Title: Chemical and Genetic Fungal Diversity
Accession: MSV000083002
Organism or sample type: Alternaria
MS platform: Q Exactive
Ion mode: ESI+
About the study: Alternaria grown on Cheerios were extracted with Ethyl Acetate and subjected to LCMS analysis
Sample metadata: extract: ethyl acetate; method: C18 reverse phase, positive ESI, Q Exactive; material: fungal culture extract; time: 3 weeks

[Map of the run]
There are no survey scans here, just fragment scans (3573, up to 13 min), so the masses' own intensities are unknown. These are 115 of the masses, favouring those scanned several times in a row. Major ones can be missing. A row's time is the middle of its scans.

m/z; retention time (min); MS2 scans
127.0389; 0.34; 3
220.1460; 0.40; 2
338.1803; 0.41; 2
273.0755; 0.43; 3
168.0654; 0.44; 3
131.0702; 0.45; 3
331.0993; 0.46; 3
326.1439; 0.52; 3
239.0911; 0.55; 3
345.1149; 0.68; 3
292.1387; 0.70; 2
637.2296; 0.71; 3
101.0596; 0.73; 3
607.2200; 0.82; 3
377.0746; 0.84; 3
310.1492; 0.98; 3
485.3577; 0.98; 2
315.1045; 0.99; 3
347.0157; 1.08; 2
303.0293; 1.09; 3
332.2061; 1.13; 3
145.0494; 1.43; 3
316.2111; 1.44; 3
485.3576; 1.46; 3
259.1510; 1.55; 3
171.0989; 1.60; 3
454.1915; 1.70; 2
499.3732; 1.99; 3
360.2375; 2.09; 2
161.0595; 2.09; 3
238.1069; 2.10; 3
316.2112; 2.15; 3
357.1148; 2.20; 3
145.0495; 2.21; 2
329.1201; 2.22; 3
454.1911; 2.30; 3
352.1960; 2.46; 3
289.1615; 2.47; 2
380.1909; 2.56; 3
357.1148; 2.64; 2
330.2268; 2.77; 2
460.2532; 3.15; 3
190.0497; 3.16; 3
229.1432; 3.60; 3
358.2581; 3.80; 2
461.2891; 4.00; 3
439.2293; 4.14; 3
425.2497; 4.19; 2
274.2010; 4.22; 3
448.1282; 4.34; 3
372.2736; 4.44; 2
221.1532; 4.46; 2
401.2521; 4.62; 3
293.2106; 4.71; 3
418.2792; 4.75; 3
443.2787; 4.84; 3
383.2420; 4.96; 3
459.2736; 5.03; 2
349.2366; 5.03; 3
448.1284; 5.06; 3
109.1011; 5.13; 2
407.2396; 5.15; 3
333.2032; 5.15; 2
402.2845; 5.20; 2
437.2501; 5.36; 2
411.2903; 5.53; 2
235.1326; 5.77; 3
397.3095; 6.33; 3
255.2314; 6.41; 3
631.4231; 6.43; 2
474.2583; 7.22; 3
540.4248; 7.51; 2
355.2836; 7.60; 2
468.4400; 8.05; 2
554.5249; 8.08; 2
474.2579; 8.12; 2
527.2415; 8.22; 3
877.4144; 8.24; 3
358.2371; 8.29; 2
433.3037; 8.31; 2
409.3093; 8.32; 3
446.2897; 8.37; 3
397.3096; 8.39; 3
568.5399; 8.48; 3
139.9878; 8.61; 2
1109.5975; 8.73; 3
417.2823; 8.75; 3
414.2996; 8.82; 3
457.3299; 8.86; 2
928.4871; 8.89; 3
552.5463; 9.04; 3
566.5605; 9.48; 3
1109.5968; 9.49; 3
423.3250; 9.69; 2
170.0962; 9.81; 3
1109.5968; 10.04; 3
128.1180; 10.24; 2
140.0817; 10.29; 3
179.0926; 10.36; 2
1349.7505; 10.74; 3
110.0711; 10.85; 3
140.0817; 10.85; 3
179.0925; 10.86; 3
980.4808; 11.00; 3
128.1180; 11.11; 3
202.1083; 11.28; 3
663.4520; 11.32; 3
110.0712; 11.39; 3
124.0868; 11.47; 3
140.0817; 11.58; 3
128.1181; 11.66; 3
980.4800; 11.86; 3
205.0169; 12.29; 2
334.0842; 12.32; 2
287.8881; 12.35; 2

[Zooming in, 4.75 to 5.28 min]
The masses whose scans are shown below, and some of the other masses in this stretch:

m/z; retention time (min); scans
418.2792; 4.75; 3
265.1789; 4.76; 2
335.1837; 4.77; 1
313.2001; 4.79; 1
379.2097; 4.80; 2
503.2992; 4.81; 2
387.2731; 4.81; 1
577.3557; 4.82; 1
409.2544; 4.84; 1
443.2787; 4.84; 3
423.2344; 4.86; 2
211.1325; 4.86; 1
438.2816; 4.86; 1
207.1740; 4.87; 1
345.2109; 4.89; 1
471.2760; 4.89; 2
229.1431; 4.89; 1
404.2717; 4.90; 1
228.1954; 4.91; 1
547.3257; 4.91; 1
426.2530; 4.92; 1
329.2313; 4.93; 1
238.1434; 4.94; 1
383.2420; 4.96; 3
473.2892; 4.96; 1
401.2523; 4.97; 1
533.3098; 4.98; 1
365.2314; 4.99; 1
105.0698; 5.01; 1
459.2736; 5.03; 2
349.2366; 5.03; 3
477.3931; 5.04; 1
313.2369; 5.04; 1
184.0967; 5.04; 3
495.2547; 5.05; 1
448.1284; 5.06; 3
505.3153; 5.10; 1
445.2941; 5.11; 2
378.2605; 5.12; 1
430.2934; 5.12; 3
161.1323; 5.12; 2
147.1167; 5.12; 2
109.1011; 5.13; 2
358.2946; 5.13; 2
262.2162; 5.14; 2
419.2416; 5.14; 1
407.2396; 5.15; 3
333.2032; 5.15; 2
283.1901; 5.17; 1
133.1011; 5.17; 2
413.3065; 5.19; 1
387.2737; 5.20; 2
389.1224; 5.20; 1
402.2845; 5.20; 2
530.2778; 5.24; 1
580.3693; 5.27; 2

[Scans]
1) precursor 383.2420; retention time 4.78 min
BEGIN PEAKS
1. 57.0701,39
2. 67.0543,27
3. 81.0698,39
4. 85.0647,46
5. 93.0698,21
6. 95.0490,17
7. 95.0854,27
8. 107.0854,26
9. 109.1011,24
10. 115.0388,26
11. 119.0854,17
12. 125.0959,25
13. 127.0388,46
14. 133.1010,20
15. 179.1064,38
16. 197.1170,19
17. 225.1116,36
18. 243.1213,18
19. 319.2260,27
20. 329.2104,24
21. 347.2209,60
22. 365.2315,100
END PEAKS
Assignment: Composition C21H35O6+; not identified further.
Fragment ions:
  57.0701 C4H9+
  67.0543 C5H7+
  81.0698 C6H9+
  85.0647 C5H9O+
  93.0698 C7H9+
  95.0490 C6H7O+
  95.0854 C7H11+
  107.0854 C8H11+
  109.1011 C8H13+
  115.0388 C5H7O3+
  119.0854 C9H11+
  125.0959 C8H13O+
  127.0388 C6H7O3+
  133.1010 C10H13+
  179.1064 C11H15O2+
  197.1170 C11H17O3+
  225.1116 C12H17O4+
  319.2260 C20H31O3+
  329.2104 C21H29O3+
  347.2209 C21H31O4+
  365.2315 C21H33O5+

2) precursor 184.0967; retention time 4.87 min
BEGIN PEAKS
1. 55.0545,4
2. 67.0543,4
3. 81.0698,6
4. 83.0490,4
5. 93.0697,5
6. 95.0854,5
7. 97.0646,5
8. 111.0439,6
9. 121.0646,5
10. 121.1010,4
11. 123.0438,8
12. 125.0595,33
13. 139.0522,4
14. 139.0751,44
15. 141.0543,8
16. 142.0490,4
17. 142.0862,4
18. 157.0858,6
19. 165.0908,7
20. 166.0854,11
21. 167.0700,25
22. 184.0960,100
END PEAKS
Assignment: Composition C9H14NO3+; not identified further.
Fragment ions:
  55.0545 C4H7+
  67.0543 C5H7+
  81.0698 C6H9+
  83.0490 C5H7O+
  93.0697 C7H9+
  95.0854 C7H11+
  97.0646 C6H9O+
  111.0439 C6H7O2+
  121.0646 C8H9O+
  123.0438 C7H7O2+
  125.0595 C7H9O2+
  139.0751 C8H11O2+
  141.0543 C7H9O3+
  142.0490 C6H8NO3+
  142.0862 C7H12NO2+
  157.0858 C8H13O3+
  166.0854 C9H12NO2+
  167.0700 C9H11O3+
  184.0960 precursor

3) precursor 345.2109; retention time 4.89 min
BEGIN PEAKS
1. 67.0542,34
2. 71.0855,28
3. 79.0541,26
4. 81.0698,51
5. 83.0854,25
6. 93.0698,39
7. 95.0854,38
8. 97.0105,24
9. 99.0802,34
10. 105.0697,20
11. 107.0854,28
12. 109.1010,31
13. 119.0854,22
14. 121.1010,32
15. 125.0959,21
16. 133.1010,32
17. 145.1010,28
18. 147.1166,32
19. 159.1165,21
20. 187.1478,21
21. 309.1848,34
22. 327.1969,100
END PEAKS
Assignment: Small ions: 147.1166 C11H15+, 145.1010 C11H13+, 133.1010 C10H13+, 125.0959 C8H13O+, 119.0854 C9H11+, 109.1010 C8H13+, 107.0854 C8H11+, 105.0697 C8H9+, 99.0802 C6H11O+, 95.0854 C7H11+, 93.0698 C7H9+, 83.0854 C6H11+, 81.0698 C6H9+, 79.0541 C6H7+, 71.0855 C5H11+, 67.0542 C5H7+.

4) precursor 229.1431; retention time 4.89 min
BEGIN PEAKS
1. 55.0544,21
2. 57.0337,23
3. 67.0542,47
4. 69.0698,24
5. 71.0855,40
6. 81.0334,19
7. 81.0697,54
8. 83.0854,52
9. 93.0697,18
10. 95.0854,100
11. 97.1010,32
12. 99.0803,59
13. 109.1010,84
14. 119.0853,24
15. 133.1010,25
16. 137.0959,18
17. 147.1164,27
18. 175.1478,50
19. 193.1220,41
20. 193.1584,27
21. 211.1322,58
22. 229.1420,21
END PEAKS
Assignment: Ion C12H21O4+, likely [M+H]+ of C12H20O4; structure open.
Structure candidates for C12H20O4 [M+H]+, most likely first:
  9,12-Dioxo-dodecanoic acid, O=CCCC(=O)CCCCCCCC(=O)O (0.17)
  7-(3-hydroxy-6-oxabicyclo[3.1.0]hexan-2-yl)heptanoic acid, O=C(O)CCCCCCC1C(O)CC2OC21 (0.04)
  something else (0.79)
Fragment ions:
  55.0544 C4H7+
  57.0337 C3H5O+
  67.0542 C5H7+
  69.0698 C5H9+
  71.0855 C5H11+
  81.0334 C5H5O+
  81.0697 C6H9+
  83.0854 C6H11+
  93.0697 C7H9+
  95.0854 C7H11+
  97.1010 C7H13+
  99.0803 C6H11O+
  109.1010 C8H13+
  119.0853 C9H11+
  133.1010 C10H13+
  137.0959 C9H13O+
  147.1164 C11H15+
  193.1220 C12H17O2+
  211.1322 C12H19O3+
  229.1420 precursor

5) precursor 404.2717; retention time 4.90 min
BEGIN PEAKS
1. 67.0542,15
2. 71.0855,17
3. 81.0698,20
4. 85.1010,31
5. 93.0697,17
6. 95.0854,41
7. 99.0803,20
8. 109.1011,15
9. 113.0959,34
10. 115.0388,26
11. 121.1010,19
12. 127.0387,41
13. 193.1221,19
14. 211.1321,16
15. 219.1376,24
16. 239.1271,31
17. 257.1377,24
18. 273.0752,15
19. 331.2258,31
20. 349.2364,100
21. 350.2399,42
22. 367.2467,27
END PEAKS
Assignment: Small ions: 127.0387 C6H7O3+, 115.0388 C5H7O3+, 113.0959 C7H13O+, 109.1011 C8H13+, 99.0803 C6H11O+, 95.0854 C7H11+, 93.0697 C7H9+, 85.1010 C6H13+, 81.0698 C6H9+, 71.0855 C5H11+, 67.0542 C5H7+.

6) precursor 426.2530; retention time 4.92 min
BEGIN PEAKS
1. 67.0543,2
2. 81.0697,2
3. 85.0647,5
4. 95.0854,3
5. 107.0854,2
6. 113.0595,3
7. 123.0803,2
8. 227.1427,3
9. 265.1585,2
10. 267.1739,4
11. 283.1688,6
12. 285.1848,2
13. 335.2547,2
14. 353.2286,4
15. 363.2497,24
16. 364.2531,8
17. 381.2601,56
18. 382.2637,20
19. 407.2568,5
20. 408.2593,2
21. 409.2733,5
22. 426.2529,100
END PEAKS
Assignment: Small ions: 113.0595 C6H9O2+, 95.0854 C7H11+, 85.0647 C5H9O+.

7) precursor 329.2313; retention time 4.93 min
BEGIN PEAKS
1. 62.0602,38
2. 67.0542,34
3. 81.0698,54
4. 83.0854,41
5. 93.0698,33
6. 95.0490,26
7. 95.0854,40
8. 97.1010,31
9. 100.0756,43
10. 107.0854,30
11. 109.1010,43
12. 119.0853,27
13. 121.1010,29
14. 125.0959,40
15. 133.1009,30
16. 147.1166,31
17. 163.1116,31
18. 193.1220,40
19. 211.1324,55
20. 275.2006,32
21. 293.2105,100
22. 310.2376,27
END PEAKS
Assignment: Composition C18H33O5+; not identified further.
Fragment ions:
  67.0542 C5H7+
  81.0698 C6H9+
  83.0854 C6H11+
  93.0698 C7H9+
  95.0490 C6H7O+
  95.0854 C7H11+
  97.1010 C7H13+
  107.0854 C8H11+
  109.1010 C8H13+
  119.0853 C9H11+
  125.0959 C8H13O+
  133.1009 C10H13+
  147.1166 C11H15+
  163.1116 C11H15O+
  211.1324 C12H19O3+
  275.2006 C18H27O2+
  293.2105 C18H29O3+

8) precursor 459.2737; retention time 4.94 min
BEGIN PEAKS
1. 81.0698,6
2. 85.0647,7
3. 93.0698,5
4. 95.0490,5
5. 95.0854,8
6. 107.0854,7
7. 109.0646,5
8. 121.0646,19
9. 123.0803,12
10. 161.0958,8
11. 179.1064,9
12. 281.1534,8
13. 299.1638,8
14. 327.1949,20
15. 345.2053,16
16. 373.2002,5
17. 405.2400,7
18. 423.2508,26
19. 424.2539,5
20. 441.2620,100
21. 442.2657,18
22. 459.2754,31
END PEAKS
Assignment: Composition C27H39O6+; not identified further.
Fragment ions:
  81.0698 C6H9+
  85.0647 C5H9O+
  93.0698 C7H9+
  95.0490 C6H7O+
  95.0854 C7H11+
  107.0854 C8H11+
  109.0646 C7H9O+
  121.0646 C8H9O+
  123.0803 C8H11O+
  161.0958 C11H13O+
  179.1064 C11H15O2+
  281.1534 C19H21O2+
  299.1638 C19H23O3+
  327.1949 C21H27O3+
  345.2053 C21H29O4+
  373.2002 C22H29O5+
  441.2620 C27H37O5+
  459.2754 precursor

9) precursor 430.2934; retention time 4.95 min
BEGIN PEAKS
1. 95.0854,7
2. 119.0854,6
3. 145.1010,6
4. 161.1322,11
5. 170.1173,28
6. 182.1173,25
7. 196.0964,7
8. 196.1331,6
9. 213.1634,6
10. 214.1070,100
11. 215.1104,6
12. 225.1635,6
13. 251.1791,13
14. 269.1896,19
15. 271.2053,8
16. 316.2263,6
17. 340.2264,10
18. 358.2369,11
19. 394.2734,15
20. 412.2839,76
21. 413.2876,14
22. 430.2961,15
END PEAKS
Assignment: [M+H]+ of C26H39NO4; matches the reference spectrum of CCC(C)c1c(O)c(C(=O)C2C3C(C)CC(C)CC3C=CC2C2(C)OC2C)c(O)n1C.
Fragment ions:
  95.0854 C7H11+
  119.0854 C9H11+
  145.1010 C11H13+
  161.1322 C12H17+
  170.1173 C9H16NO2+ (*c1c(O)c(C(C)CC)n(C)c1O)
  182.1173 C10H16NO2+
  196.0964 C10H14NO3+ (*C(=O)c1c(O)c(C(C)CC)n(C)c1O)
  196.1331 C11H18NO2+
  213.1634 C16H21+
  214.1070 C10H16NO4+
  225.1635 C17H21+
  316.2263 C20H30NO2+
  340.2264 C22H30NO2+
  358.2369 C22H32NO3+ (*C1C=CC2CC(C)CC(C)C2C1C(=O)c1c(O)c(C(C)CC)n(C)c1O)
  394.2734 C26H36NO2+
  412.2839 C26H38NO3+
  430.2961 precursor

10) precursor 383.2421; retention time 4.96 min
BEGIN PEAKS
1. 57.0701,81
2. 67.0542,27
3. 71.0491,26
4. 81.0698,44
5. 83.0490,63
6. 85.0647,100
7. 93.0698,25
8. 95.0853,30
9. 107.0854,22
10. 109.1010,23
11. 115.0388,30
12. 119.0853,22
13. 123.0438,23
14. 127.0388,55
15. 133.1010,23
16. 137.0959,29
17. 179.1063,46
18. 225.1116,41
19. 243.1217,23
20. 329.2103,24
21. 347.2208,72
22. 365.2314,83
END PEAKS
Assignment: Composition C21H35O6+; not identified further.
Fragment ions:
  57.0701 C4H9+
  67.0542 C5H7+
  71.0491 C4H7O+
  81.0698 C6H9+
  83.0490 C5H7O+
  85.0647 C5H9O+
  93.0698 C7H9+
  95.0853 C7H11+
  107.0854 C8H11+
  109.1010 C8H13+
  115.0388 C5H7O3+
  119.0853 C9H11+
  123.0438 C7H7O2+
  127.0388 C6H7O3+
  133.1010 C10H13+
  137.0959 C9H13O+
  179.1063 C11H15O2+
  225.1116 C12H17O4+
  243.1217 C12H19O5+
  329.2103 C21H29O3+
  347.2208 C21H31O4+
  365.2314 C21H33O5+

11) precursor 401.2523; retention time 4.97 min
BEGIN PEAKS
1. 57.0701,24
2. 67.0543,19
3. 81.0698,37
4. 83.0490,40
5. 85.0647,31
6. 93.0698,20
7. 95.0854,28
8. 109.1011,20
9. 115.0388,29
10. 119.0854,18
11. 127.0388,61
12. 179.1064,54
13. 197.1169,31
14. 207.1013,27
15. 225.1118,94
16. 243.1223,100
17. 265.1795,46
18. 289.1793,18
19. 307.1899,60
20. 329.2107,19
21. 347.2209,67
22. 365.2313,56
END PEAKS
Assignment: Ion C21H37O7+, likely [M+H]+ of C21H36O7; structure open.
Fragment ions:
  57.0701 C4H9+
  67.0543 C5H7+
  81.0698 C6H9+
  83.0490 C5H7O+
  85.0647 C5H9O+
  93.0698 C7H9+
  95.0854 C7H11+
  109.1011 C8H13+
  115.0388 C5H7O3+
  119.0854 C9H11+
  127.0388 C6H7O3+
  179.1064 C11H15O2+
  197.1169 C11H17O3+
  207.1013 C12H15O3+
  225.1118 C12H17O4+
  243.1223 C12H19O5+
  265.1795 C16H25O3+
  289.1793 C18H25O3+
  307.1899 C18H27O4+
  329.2107 C21H29O3+
  347.2209 C21H31O4+
  365.2313 C21H33O5+

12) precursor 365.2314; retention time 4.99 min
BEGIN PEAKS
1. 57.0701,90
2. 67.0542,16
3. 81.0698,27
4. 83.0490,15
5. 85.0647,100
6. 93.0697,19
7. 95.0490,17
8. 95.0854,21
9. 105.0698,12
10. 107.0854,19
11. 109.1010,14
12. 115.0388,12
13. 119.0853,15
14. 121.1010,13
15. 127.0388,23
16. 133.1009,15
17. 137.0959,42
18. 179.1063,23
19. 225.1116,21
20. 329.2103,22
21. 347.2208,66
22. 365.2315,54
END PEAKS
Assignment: Elutes with scan 11, and together they fit one molecule, C21H36O7, as [M+H]+ there and [M+H-2H2O]+ here. The ion is then C21H33O5+.
Fragment ions:
  57.0701 C4H9+
  67.0542 C5H7+
  81.0698 C6H9+
  83.0490 C5H7O+
  85.0647 C5H9O+
  93.0697 C7H9+
  95.0490 C6H7O+
  95.0854 C7H11+
  105.0698 C8H9+
  107.0854 C8H11+
  109.1010 C8H13+
  115.0388 C5H7O3+
  119.0853 C9H11+
  127.0388 C6H7O3+
  133.1009 C10H13+
  137.0959 C9H13O+
  179.1063 C11H15O2+
  225.1116 C12H17O4+
  329.2103 C21H29O3+
  347.2208 C21H31O4+
  365.2315 precursor

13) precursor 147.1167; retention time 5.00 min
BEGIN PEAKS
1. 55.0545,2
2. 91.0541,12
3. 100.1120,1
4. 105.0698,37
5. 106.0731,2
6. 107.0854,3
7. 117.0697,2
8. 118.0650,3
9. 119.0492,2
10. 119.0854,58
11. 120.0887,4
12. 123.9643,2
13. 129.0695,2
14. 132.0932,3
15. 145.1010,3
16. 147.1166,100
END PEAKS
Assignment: Composition C11H15+; not identified further.
Fragment ions:
  55.0545 C4H7+
  91.0541 C7H7+
  105.0698 C8H9+
  107.0854 C8H11+
  119.0854 C9H11+
  147.1166 precursor

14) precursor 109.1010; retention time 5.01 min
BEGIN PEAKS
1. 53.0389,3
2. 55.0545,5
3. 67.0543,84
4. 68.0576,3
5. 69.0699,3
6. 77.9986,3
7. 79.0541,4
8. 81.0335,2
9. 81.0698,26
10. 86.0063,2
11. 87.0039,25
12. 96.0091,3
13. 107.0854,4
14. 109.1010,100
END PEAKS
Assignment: Composition C8H13+; not identified further.
Fragment ions:
  55.0545 C4H7+
  67.0543 C5H7+
  79.0541 C6H7+
  81.0698 C6H9+
  109.1010 precursor

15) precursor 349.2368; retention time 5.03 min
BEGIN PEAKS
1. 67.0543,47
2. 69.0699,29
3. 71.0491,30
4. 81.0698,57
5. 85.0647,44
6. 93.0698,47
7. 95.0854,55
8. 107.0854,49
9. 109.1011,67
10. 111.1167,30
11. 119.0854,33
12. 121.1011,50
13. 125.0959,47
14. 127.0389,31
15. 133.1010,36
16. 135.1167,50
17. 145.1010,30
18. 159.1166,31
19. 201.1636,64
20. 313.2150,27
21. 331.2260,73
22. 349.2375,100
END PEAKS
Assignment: Composition C21H33O4+; not identified further.
Fragment ions:
  67.0543 C5H7+
  69.0699 C5H9+
  71.0491 C4H7O+
  81.0698 C6H9+
  85.0647 C5H9O+
  93.0698 C7H9+
  95.0854 C7H11+
  107.0854 C8H11+
  109.1011 C8H13+
  111.1167 C8H15+
  119.0854 C9H11+
  125.0959 C8H13O+
  127.0389 C6H7O3+
  133.1010 C10H13+
  135.1167 C10H15+
  145.1010 C11H13+
  159.1166 C12H15+
  201.1636 C15H21+
  313.2150 C21H29O2+
  331.2260 C21H31O3+
  349.2375 precursor

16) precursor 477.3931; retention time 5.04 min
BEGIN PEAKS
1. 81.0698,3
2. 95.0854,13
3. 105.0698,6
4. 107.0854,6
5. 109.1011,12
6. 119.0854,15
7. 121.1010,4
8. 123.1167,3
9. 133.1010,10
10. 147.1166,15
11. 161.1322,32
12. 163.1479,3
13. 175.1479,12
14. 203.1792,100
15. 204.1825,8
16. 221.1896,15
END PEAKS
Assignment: Composition C30H53O4+; not identified further.
Fragment ions:
  95.0854 C7H11+
  105.0698 C8H9+
  107.0854 C8H11+
  109.1011 C8H13+
  119.0854 C9H11+
  133.1010 C10H13+
  147.1166 C11H15+
  161.1322 C12H17+
  175.1479 C13H19+
  203.1792 C15H23+
  221.1896 C15H25O+

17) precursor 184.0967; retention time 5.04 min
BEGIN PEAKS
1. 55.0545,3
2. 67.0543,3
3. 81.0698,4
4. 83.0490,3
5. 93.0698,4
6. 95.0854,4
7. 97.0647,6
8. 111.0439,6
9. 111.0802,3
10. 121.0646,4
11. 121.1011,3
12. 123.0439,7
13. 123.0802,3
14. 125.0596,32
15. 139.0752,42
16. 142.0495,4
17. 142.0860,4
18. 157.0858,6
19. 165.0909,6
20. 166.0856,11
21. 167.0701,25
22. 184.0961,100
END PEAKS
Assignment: Ion C9H14NO3+, likely [M+H]+ of C9H13NO3; structure open.
Structure candidates for C9H13NO3 [M+H]+, most likely first:
  3-Aipta, CC(=O)C1=C(O)C(C(C)C)NC1=O (0.20)
  something else (0.80)
Fragment ions:
  55.0545 C4H7+
  67.0543 C5H7+
  81.0698 C6H9+
  83.0490 C5H7O+
  93.0698 C7H9+
  95.0854 C7H11+
  97.0647 C6H9O+
  111.0439 C6H7O2+
  111.0802 C7H11O+
  121.0646 C8H9O+
  123.0439 C7H7O2+
  123.0802 C8H11O+
  125.0596 C7H9O2+
  139.0752 C8H11O2+
  142.0495 C6H8NO3+
  142.0860 C7H12NO2+
  157.0858 C8H13O3+
  166.0856 C9H12NO2+
  167.0701 C9H11O3+
  184.0961 precursor

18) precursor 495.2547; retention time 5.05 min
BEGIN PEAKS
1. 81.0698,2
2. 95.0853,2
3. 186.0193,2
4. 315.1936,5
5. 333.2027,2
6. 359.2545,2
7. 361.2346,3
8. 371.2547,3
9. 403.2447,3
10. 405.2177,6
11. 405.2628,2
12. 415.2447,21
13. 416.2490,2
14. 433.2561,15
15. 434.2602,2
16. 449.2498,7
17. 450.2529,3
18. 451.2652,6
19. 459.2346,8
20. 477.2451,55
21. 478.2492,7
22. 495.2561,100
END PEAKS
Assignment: Neutral losses: H2O to 477.2451, 2 H2O to 459.2346, CO2 to 451.2652, CH2O2 to 449.2498. Tentative formulas, best first: C24H40NaO9+ 0.66. Top candidate: [M+Na]+ of C24H40O9. If C24H40NaO9+: fragments: 477.2451 C24H38NaO8+, 451.2652 C23H40NaO7+, 449.2498 C23H38NaO7+, 433.2561 C23H38NaO6+, 415.2447 C23H36NaO5+, 403.2447 C22H36NaO5+, 371.2547 C22H36NaO3+, 361.2346 C20H34NaO4+, 333.2027 C18H30NaO4+, 315.1936 C18H28NaO3+.

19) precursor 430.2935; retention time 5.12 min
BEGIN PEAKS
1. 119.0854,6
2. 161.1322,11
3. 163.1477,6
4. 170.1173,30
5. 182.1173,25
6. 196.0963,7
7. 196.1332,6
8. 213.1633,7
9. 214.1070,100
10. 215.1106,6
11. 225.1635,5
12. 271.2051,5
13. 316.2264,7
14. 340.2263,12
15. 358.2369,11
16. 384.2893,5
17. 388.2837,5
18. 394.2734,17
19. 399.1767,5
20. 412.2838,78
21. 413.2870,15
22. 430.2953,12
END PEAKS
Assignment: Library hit: CCC(C)c1c(O)c(C(=O)C2C3C(C)CC(C)CC3C=CC2C2(C)OC2C)c(O)n1C; C26H39NO4; [M+H]+.
Fragment ions:
  119.0854 C9H11+
  161.1322 C12H17+
  163.1477 C12H19+
  170.1173 C9H16NO2+ (*c1c(O)c(C(C)CC)n(C)c1O)
  182.1173 C10H16NO2+
  196.0963 C10H14NO3+ (*C(=O)c1c(O)c(C(C)CC)n(C)c1O)
  196.1332 C11H18NO2+
  213.1633 C16H21+
  214.1070 C10H16NO4+
  225.1635 C17H21+
  316.2264 C20H30NO2+
  340.2263 C22H30NO2+
  358.2369 C22H32NO3+ (*C1C=CC2CC(C)CC(C)C2C1C(=O)c1c(O)c(C(C)CC)n(C)c1O)
  384.2893 C25H38NO2+
  388.2837 C24H38NO3+
  394.2734 C26H36NO2+
  412.2838 C26H38NO3+
  430.2953 precursor

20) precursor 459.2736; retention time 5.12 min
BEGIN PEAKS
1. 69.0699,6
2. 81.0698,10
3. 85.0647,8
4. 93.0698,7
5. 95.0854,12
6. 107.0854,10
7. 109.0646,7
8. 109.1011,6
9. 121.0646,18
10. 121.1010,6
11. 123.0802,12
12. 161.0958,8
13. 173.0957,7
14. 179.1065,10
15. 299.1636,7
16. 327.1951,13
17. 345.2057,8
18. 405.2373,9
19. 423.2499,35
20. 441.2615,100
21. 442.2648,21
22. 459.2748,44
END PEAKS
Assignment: Composition C27H39O6+; not identified further.
Fragment ions:
  69.0699 C5H9+
  81.0698 C6H9+
  85.0647 C5H9O+
  93.0698 C7H9+
  95.0854 C7H11+
  107.0854 C8H11+
  109.0646 C7H9O+
  109.1011 C8H13+
  121.0646 C8H9O+
  123.0802 C8H11O+
  161.0958 C11H13O+
  173.0957 C12H13O+
  179.1065 C11H15O2+
  299.1636 C19H23O3+
  327.1951 C21H27O3+
  345.2057 C21H29O4+
  441.2615 C27H37O5+
  459.2748 precursor

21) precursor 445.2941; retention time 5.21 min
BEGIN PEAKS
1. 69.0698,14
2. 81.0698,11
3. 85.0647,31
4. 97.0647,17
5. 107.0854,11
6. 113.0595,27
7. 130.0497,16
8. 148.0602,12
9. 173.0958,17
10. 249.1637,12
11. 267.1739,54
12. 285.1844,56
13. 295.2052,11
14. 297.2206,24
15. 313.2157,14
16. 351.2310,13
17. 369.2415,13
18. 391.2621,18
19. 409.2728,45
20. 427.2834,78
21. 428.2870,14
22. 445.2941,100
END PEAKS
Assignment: Composition C27H41O5+; not identified further.
Fragment ions:
  69.0698 C5H9+
  81.0698 C6H9+
  85.0647 C5H9O+
  97.0647 C6H9O+
  107.0854 C8H11+
  113.0595 C6H9O2+
  173.0958 C12H13O+
  267.1739 C19H23O+
  285.1844 C19H25O2+
  295.2052 C21H27O+
  297.2206 C21H29O+
  313.2157 C21H29O2+
  351.2310 C24H31O2+
  369.2415 C24H33O3+
  391.2621 C27H35O2+
  409.2728 C27H37O3+
  427.2834 C27H39O4+
  445.2941 precursor

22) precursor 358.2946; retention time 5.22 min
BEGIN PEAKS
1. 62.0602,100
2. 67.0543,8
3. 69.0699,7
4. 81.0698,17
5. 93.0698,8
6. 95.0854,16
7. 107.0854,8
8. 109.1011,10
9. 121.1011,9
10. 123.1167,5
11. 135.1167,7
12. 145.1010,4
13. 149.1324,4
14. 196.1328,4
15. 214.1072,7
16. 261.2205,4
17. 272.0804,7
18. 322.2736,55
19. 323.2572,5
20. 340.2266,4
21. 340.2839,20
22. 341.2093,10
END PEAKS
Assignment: Composition C20H40NO4+; not identified further. Class: Organonitrogen compounds.
Fragment ions:
  62.0602 C2H8NO+
  67.0543 C5H7+
  69.0699 C5H9+
  81.0698 C6H9+
  93.0698 C7H9+
  95.0854 C7H11+
  107.0854 C8H11+
  109.1011 C8H13+
  123.1167 C9H15+
  135.1167 C10H15+
  145.1010 C11H13+
  149.1324 C11H17+
  196.1328 C11H18NO2+
  261.2205 C18H29O+
  322.2736 C20H36NO2+
  323.2572 C20H35O3+
  340.2839 C20H38NO3+

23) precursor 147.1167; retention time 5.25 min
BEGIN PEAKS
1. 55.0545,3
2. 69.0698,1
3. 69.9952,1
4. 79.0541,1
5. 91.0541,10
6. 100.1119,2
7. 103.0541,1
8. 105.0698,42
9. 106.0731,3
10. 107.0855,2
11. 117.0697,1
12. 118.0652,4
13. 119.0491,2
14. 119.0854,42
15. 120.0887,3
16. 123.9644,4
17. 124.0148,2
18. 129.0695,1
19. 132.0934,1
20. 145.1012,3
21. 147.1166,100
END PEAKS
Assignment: Composition C11H15+; not identified further.
Fragment ions:
  55.0545 C4H7+
  91.0541 C7H7+
  105.0698 C8H9+
  119.0854 C9H11+
  147.1166 precursor

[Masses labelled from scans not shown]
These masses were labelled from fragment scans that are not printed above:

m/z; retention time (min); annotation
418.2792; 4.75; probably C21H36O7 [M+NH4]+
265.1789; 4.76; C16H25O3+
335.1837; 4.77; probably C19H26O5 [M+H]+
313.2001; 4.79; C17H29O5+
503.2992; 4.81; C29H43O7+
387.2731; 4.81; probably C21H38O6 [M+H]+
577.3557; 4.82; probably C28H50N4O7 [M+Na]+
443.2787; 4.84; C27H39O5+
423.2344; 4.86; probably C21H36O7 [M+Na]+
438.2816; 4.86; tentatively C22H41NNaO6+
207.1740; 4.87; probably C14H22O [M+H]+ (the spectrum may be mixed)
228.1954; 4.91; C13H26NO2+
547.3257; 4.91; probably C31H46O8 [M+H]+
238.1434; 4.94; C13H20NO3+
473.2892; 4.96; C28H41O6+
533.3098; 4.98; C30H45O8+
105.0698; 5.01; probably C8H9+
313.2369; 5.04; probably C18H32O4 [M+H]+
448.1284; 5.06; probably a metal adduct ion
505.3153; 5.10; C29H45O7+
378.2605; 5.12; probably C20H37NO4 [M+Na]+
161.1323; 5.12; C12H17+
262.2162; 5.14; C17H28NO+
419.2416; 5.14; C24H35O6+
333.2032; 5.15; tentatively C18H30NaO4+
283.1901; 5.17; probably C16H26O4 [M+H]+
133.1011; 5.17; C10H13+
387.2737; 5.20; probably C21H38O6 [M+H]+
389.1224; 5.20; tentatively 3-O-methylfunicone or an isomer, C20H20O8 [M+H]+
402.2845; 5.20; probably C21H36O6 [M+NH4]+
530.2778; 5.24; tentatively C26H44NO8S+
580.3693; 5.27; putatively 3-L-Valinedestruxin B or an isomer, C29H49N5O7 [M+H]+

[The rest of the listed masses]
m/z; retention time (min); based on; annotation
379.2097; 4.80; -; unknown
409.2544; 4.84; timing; probably [M+Na]+ of the molecule that gives 387.2731 (C21H38O6)
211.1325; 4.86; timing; probably [M+H-H2O]+ of the molecule that gives 229.1431 (C12H20O4)
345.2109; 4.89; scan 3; unknown
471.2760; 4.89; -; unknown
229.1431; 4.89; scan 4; probably C12H20O4 [M+H]+
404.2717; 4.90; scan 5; unknown
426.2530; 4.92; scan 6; unknown
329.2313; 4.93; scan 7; C18H33O5+
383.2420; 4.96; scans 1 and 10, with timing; probably [M+H-H2O]+ of the molecule that gives 401.2523 (C21H36O7)
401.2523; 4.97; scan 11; probably C21H36O7 [M+H]+
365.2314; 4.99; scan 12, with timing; probably [M+H-2H2O]+ of the molecule that gives 401.2523 (C21H36O7)
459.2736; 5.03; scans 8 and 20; C27H39O6+
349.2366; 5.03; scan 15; C21H33O4+
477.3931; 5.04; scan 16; C30H53O4+
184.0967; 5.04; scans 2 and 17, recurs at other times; probably C9H13NO3 [M+H]+ (perhaps background, or a peak's tail)
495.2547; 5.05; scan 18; unknown
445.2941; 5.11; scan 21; C27H41O5+
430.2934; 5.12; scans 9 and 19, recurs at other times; putatively CCC(C)c1c(O)c(C(=O)C2C3C(C)CC(C)CC3C=CC2C2(C)OC2C)c(O)n1C, C26H39NO4 [M+H]+ (perhaps background, or a peak's tail)
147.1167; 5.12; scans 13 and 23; C11H15+
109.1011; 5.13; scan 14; C8H13+
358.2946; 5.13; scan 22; C20H40NO4+
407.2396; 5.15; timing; probably [M+Na]+ of the molecule that gives 402.2845 (C21H36O6)
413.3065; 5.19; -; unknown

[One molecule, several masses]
- At 4.81 min, 2 masses probably come from one molecule, C21H38O6: 387.2731 [M+H]+ and 409.2544 [M+Na]+.
- At 4.89 min, 2 masses probably come from one molecule, C12H20O4: 229.1431 [M+H]+ and 211.1325 [M+H-H2O]+.
- At 4.97 min, 3 masses probably come from one molecule, C21H36O7: 401.2523 [M+H]+, 383.2420 [M+H-H2O]+ and 365.2314 [M+H-2H2O]+.
- At 5.20 min, 2 masses probably come from one molecule, C21H36O6: 402.2845 [M+NH4]+ and 407.2396 [M+Na]+.